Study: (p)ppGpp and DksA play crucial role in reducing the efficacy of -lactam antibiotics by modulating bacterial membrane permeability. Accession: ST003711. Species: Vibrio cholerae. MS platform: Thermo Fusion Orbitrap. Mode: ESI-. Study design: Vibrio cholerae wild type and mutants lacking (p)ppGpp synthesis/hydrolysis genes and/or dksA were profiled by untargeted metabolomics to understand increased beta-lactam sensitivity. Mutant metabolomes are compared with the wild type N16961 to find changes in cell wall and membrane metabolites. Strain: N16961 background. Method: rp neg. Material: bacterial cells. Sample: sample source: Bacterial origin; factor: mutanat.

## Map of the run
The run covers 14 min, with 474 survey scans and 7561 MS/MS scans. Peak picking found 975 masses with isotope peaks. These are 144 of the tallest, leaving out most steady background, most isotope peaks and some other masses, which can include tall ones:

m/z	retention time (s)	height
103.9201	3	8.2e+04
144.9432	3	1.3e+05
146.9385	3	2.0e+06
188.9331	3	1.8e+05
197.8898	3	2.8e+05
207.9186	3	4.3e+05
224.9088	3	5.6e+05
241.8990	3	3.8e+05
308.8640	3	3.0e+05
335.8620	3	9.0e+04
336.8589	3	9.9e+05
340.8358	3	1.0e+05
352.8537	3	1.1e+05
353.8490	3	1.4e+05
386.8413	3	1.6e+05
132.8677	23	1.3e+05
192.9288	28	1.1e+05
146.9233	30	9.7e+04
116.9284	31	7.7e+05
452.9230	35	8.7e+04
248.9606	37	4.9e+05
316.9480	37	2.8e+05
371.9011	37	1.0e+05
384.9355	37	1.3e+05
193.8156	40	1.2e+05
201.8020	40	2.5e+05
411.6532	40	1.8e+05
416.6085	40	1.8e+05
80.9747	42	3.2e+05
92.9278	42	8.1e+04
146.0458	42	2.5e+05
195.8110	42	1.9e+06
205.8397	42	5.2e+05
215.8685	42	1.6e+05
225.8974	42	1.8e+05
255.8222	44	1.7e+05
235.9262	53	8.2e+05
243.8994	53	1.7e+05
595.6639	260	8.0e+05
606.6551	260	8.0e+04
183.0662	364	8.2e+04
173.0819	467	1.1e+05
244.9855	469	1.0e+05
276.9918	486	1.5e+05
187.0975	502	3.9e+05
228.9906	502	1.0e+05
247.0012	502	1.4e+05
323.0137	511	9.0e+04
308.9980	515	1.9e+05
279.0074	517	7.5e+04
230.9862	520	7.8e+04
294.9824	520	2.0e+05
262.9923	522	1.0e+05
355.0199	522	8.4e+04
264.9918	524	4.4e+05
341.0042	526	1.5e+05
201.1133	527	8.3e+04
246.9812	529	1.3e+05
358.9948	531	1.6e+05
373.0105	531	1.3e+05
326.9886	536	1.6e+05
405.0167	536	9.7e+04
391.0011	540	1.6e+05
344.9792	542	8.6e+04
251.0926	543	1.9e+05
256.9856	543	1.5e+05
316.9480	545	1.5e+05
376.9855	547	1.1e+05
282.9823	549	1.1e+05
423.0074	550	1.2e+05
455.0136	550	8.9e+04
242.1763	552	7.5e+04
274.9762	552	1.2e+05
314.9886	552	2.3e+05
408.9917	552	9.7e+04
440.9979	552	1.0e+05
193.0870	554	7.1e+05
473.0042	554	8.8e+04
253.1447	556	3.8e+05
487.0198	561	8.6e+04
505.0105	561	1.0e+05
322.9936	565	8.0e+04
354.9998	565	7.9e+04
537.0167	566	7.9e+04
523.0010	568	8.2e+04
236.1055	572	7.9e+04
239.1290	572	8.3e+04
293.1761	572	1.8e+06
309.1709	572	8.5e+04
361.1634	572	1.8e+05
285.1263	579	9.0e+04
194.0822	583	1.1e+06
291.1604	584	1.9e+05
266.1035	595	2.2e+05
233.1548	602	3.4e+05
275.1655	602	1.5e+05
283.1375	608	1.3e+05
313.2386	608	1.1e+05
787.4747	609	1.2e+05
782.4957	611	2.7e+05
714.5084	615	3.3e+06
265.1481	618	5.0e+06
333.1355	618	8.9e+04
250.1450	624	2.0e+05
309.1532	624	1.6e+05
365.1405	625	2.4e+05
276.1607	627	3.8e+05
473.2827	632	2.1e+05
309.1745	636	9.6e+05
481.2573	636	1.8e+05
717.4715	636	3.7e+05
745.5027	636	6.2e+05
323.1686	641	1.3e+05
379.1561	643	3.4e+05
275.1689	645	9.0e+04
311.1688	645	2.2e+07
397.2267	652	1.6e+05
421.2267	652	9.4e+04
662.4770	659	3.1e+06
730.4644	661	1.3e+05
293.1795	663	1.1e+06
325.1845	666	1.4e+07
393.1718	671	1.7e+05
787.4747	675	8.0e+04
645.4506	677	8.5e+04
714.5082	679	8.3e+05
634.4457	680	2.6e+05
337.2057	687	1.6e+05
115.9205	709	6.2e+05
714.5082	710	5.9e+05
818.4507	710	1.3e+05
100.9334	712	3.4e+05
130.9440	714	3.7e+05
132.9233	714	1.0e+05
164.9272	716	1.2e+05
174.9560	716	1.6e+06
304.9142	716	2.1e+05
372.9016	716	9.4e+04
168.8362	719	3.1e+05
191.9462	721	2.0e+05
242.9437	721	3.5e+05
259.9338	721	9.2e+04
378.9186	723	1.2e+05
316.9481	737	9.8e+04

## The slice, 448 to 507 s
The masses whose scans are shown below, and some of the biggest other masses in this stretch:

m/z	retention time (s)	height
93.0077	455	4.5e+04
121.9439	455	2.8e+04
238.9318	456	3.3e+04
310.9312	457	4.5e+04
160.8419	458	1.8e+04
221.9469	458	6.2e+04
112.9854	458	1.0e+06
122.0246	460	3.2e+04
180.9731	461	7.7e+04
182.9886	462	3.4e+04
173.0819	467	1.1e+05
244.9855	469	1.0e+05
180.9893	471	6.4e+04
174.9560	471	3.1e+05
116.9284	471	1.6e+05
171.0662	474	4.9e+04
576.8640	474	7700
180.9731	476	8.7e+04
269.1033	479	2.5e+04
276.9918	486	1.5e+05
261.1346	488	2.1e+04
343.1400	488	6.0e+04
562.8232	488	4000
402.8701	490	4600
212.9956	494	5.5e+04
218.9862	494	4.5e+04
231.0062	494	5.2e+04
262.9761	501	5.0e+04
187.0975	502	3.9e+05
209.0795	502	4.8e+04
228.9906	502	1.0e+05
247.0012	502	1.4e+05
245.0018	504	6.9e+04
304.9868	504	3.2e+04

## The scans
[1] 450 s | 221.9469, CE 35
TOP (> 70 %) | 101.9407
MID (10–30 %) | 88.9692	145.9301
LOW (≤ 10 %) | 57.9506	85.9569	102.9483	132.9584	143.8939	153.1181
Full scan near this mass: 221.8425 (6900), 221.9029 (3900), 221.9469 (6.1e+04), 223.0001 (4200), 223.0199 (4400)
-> Likely inorganic or metal-containing ion. Estimated probability 0.80.

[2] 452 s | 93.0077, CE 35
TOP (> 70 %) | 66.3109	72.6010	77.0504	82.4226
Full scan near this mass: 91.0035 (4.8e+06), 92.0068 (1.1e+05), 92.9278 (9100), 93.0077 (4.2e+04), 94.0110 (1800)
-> Likely inorganic or metal-containing ion. This scan alone may not settle the call. Estimated probability 0.78.

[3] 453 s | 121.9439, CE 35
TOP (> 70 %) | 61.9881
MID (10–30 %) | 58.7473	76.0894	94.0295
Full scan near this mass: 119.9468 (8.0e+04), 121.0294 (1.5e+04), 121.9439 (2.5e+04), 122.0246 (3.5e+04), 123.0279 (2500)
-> Likely inorganic or metal-containing ion. This scan alone may not settle the call. Estimated probability 0.78. The spectrum may be mixed.

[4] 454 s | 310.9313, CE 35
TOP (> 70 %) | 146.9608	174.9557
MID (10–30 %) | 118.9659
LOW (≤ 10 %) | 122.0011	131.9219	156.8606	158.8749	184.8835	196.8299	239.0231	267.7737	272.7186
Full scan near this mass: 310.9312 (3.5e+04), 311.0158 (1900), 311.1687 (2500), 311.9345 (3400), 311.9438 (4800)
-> Likely inorganic or metal-containing ion. Estimated probability 0.80.

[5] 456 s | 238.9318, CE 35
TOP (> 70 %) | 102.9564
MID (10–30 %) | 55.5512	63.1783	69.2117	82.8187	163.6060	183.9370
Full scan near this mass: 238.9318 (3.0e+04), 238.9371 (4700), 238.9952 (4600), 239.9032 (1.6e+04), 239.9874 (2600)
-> Likely inorganic or metal-containing ion. This scan alone may not settle the call. Estimated probability 0.78.

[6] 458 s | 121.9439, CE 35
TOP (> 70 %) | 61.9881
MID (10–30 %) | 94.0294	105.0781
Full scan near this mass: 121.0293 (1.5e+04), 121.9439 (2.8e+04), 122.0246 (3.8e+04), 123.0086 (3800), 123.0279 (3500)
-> Likely inorganic or metal-containing ion. This scan alone may not settle the call. Estimated probability 0.78. The spectrum may be mixed.

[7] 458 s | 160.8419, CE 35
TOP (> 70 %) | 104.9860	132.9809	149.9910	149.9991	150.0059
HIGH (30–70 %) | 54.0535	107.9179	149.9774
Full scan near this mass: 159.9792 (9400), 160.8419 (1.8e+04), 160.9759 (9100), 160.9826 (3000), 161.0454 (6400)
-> Likely inorganic or metal-containing ion. This scan alone may not settle the call. Estimated probability 0.78. The spectrum may be mixed.

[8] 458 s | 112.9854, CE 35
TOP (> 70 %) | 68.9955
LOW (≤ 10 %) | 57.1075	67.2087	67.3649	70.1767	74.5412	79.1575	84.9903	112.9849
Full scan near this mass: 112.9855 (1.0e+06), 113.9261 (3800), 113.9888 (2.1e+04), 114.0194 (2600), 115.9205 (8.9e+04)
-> [M-H]- of C2HF3O2, probably Trifluoroacetic acid, O=C(O)C(F)(F)F. Estimated probability 0.81. Class: Carboxylic acids and derivatives.
Peaks: 68.9955 = CF3- (CO2 lost) | 112.9849 = C2F3O2- (precursor)
Candidates for C2HF3O2 [M-H]-, with the chance of each: Trifluoroacetic acid, O=C(O)C(F)(F)F: 81% | none of these: 19%

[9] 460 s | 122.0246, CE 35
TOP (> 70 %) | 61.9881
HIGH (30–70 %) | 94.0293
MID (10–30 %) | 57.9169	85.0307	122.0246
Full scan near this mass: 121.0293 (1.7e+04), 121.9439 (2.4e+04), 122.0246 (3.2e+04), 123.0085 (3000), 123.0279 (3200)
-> Best ion formula, uncertain: C6H4NO2-. This scan alone may not settle the call. Some main peaks are unassigned, so the spectrum may be mixed.

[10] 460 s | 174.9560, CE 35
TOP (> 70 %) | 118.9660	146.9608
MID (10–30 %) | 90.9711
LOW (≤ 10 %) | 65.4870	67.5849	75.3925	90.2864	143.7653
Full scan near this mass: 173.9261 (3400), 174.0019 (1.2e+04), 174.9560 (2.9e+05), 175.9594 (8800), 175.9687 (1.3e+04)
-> Probably not a sample metabolite as such: calcium adduct ion, CaC3H3O6-. Estimated probability 0.89.

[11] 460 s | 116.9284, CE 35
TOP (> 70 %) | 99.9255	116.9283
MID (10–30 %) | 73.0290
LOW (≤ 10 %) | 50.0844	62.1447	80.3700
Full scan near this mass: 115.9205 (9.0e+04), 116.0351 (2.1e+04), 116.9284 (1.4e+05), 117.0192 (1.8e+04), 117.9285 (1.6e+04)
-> Likely inorganic or metal-containing ion. This scan alone may not settle the call. Estimated probability 0.78.

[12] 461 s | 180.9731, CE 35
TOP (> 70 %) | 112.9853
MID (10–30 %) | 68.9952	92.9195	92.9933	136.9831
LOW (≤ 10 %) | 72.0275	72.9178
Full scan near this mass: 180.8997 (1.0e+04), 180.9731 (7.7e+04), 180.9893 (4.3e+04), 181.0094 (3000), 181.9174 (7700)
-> Ion formula C3HF3NaO4-; adduct and structure open. Another ion of the same compound would help confirm this. Estimated probability 0.91.
Peaks: 68.9952 = CF3- | 112.9853 = C2F3O2- (CHNaO2 lost) | 136.9831 = C2HF3NaO2- (CO2 lost)

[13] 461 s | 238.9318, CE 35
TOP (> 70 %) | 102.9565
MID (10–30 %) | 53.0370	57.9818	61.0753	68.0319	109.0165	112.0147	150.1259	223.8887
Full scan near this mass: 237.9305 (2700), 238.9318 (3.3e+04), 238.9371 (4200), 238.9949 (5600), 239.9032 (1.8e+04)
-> Likely inorganic or metal-containing ion. This scan alone may not settle the call. Estimated probability 0.78.

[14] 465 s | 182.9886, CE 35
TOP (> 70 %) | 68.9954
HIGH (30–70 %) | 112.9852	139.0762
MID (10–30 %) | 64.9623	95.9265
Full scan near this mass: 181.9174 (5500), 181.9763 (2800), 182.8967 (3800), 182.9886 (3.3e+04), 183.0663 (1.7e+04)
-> Ion formula C3HF6O2-; adduct and structure open. Estimated probability 0.92.
Peaks: 68.9954 = CF3- | 112.9852 = C2F3O2- (CHF3 lost)

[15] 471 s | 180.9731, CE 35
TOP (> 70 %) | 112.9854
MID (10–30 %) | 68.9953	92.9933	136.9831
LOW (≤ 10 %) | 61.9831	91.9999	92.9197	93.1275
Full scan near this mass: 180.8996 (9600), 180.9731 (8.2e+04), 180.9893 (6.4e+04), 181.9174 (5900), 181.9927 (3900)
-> Ion formula C3HF3NaO4-; adduct and structure open. Another ion of the same compound would help confirm this. Estimated probability 0.92.
Peaks: 68.9953 = CF3- | 112.9854 = C2F3O2- (CHNaO2 lost) | 136.9831 = C2HF3NaO2- (CO2 lost)

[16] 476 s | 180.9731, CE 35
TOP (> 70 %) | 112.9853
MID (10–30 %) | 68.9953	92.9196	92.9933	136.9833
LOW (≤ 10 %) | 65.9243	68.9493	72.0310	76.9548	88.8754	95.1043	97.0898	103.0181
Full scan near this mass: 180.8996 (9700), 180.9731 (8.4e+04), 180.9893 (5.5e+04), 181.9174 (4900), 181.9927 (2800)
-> Ion formula C3HF3NaO4-; adduct and structure open. Another ion of the same compound would help confirm this. Estimated probability 0.94.
Peaks: 68.9953 = CF3- | 112.9853 = C2F3O2- (CHNaO2 lost) | 136.9833 = C2HF3NaO2- (CO2 lost)

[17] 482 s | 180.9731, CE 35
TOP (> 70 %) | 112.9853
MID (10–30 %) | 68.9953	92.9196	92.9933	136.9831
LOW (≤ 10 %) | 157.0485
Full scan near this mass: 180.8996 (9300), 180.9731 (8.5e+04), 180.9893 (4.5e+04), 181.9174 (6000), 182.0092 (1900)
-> Ion formula C3HF3NaO4-; adduct and structure open. Another ion of the same compound would help confirm this. Estimated probability 0.93.
Peaks: 68.9953 = CF3- | 112.9853 = C2F3O2- (CHNaO2 lost) | 136.9831 = C2HF3NaO2- (CO2 lost)

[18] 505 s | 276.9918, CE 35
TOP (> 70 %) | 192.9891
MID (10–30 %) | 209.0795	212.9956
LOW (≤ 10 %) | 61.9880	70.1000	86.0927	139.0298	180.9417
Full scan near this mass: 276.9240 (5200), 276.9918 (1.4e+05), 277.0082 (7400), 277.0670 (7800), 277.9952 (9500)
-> Ion formula C6H4F6NaO4-; adduct and structure open. Another ion of the same compound would help confirm this. Estimated probability 0.93.
Peaks: 192.9891 = C5H2F4NaO2- (CH2F2O2 lost) | 212.9956 = C5H3F5NaO2- (CHFO2 lost)

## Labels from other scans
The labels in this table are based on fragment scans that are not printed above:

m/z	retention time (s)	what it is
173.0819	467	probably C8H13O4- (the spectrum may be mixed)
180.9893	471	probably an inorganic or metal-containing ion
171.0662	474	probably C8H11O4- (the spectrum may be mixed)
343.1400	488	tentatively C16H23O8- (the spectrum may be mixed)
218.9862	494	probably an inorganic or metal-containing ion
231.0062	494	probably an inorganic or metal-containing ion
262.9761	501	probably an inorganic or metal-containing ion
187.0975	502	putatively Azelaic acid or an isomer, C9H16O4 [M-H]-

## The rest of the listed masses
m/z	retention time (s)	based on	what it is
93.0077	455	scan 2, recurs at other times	probably an inorganic or metal-containing ion (perhaps background, or a peak's tail)
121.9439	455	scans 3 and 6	probably an inorganic or metal-containing ion
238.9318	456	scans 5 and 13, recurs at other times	probably an inorganic or metal-containing ion (perhaps background, or a peak's tail)
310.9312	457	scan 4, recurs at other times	probably an inorganic or metal-containing ion (perhaps background, or a peak's tail)
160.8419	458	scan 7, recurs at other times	probably an inorganic or metal-containing ion (perhaps background, or a peak's tail)
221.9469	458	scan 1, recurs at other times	probably an inorganic or metal-containing ion (perhaps background, or a peak's tail)
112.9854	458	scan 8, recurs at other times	likely Trifluoroacetic acid, C2HF3O2 [M-H]-, usually a lab contaminant (perhaps background, or a peak's tail)
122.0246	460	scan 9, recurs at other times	tentatively C6H4NO2- (the spectrum may be mixed) (perhaps background, or a peak's tail)
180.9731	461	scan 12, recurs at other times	probably C3HF3NaO4- (perhaps background, or a peak's tail)
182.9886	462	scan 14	C3HF6O2-
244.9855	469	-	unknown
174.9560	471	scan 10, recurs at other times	probably a calcium adduct ion (perhaps background, or a peak's tail)
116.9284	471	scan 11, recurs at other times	probably an inorganic or metal-containing ion (perhaps background, or a peak's tail)
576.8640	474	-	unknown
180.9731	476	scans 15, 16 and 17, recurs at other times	probably C3HF3NaO4- (perhaps background, or a peak's tail)
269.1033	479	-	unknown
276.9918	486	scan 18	probably C6H4F6NaO4-
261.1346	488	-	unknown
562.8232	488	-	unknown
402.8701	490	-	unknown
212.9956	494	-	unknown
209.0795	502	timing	probably [M+Na-2H]- of the molecule that gives 187.0975 (putatively Azelaic acid or an isomer)
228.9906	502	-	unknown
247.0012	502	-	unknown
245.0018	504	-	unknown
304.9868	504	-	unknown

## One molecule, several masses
- At 502 s, 2 masses probably come from one molecule, putatively Azelaic acid or an isomer (C9H16O4): 187.0975 [M-H]- and 209.0795 [M+Na-2H]-.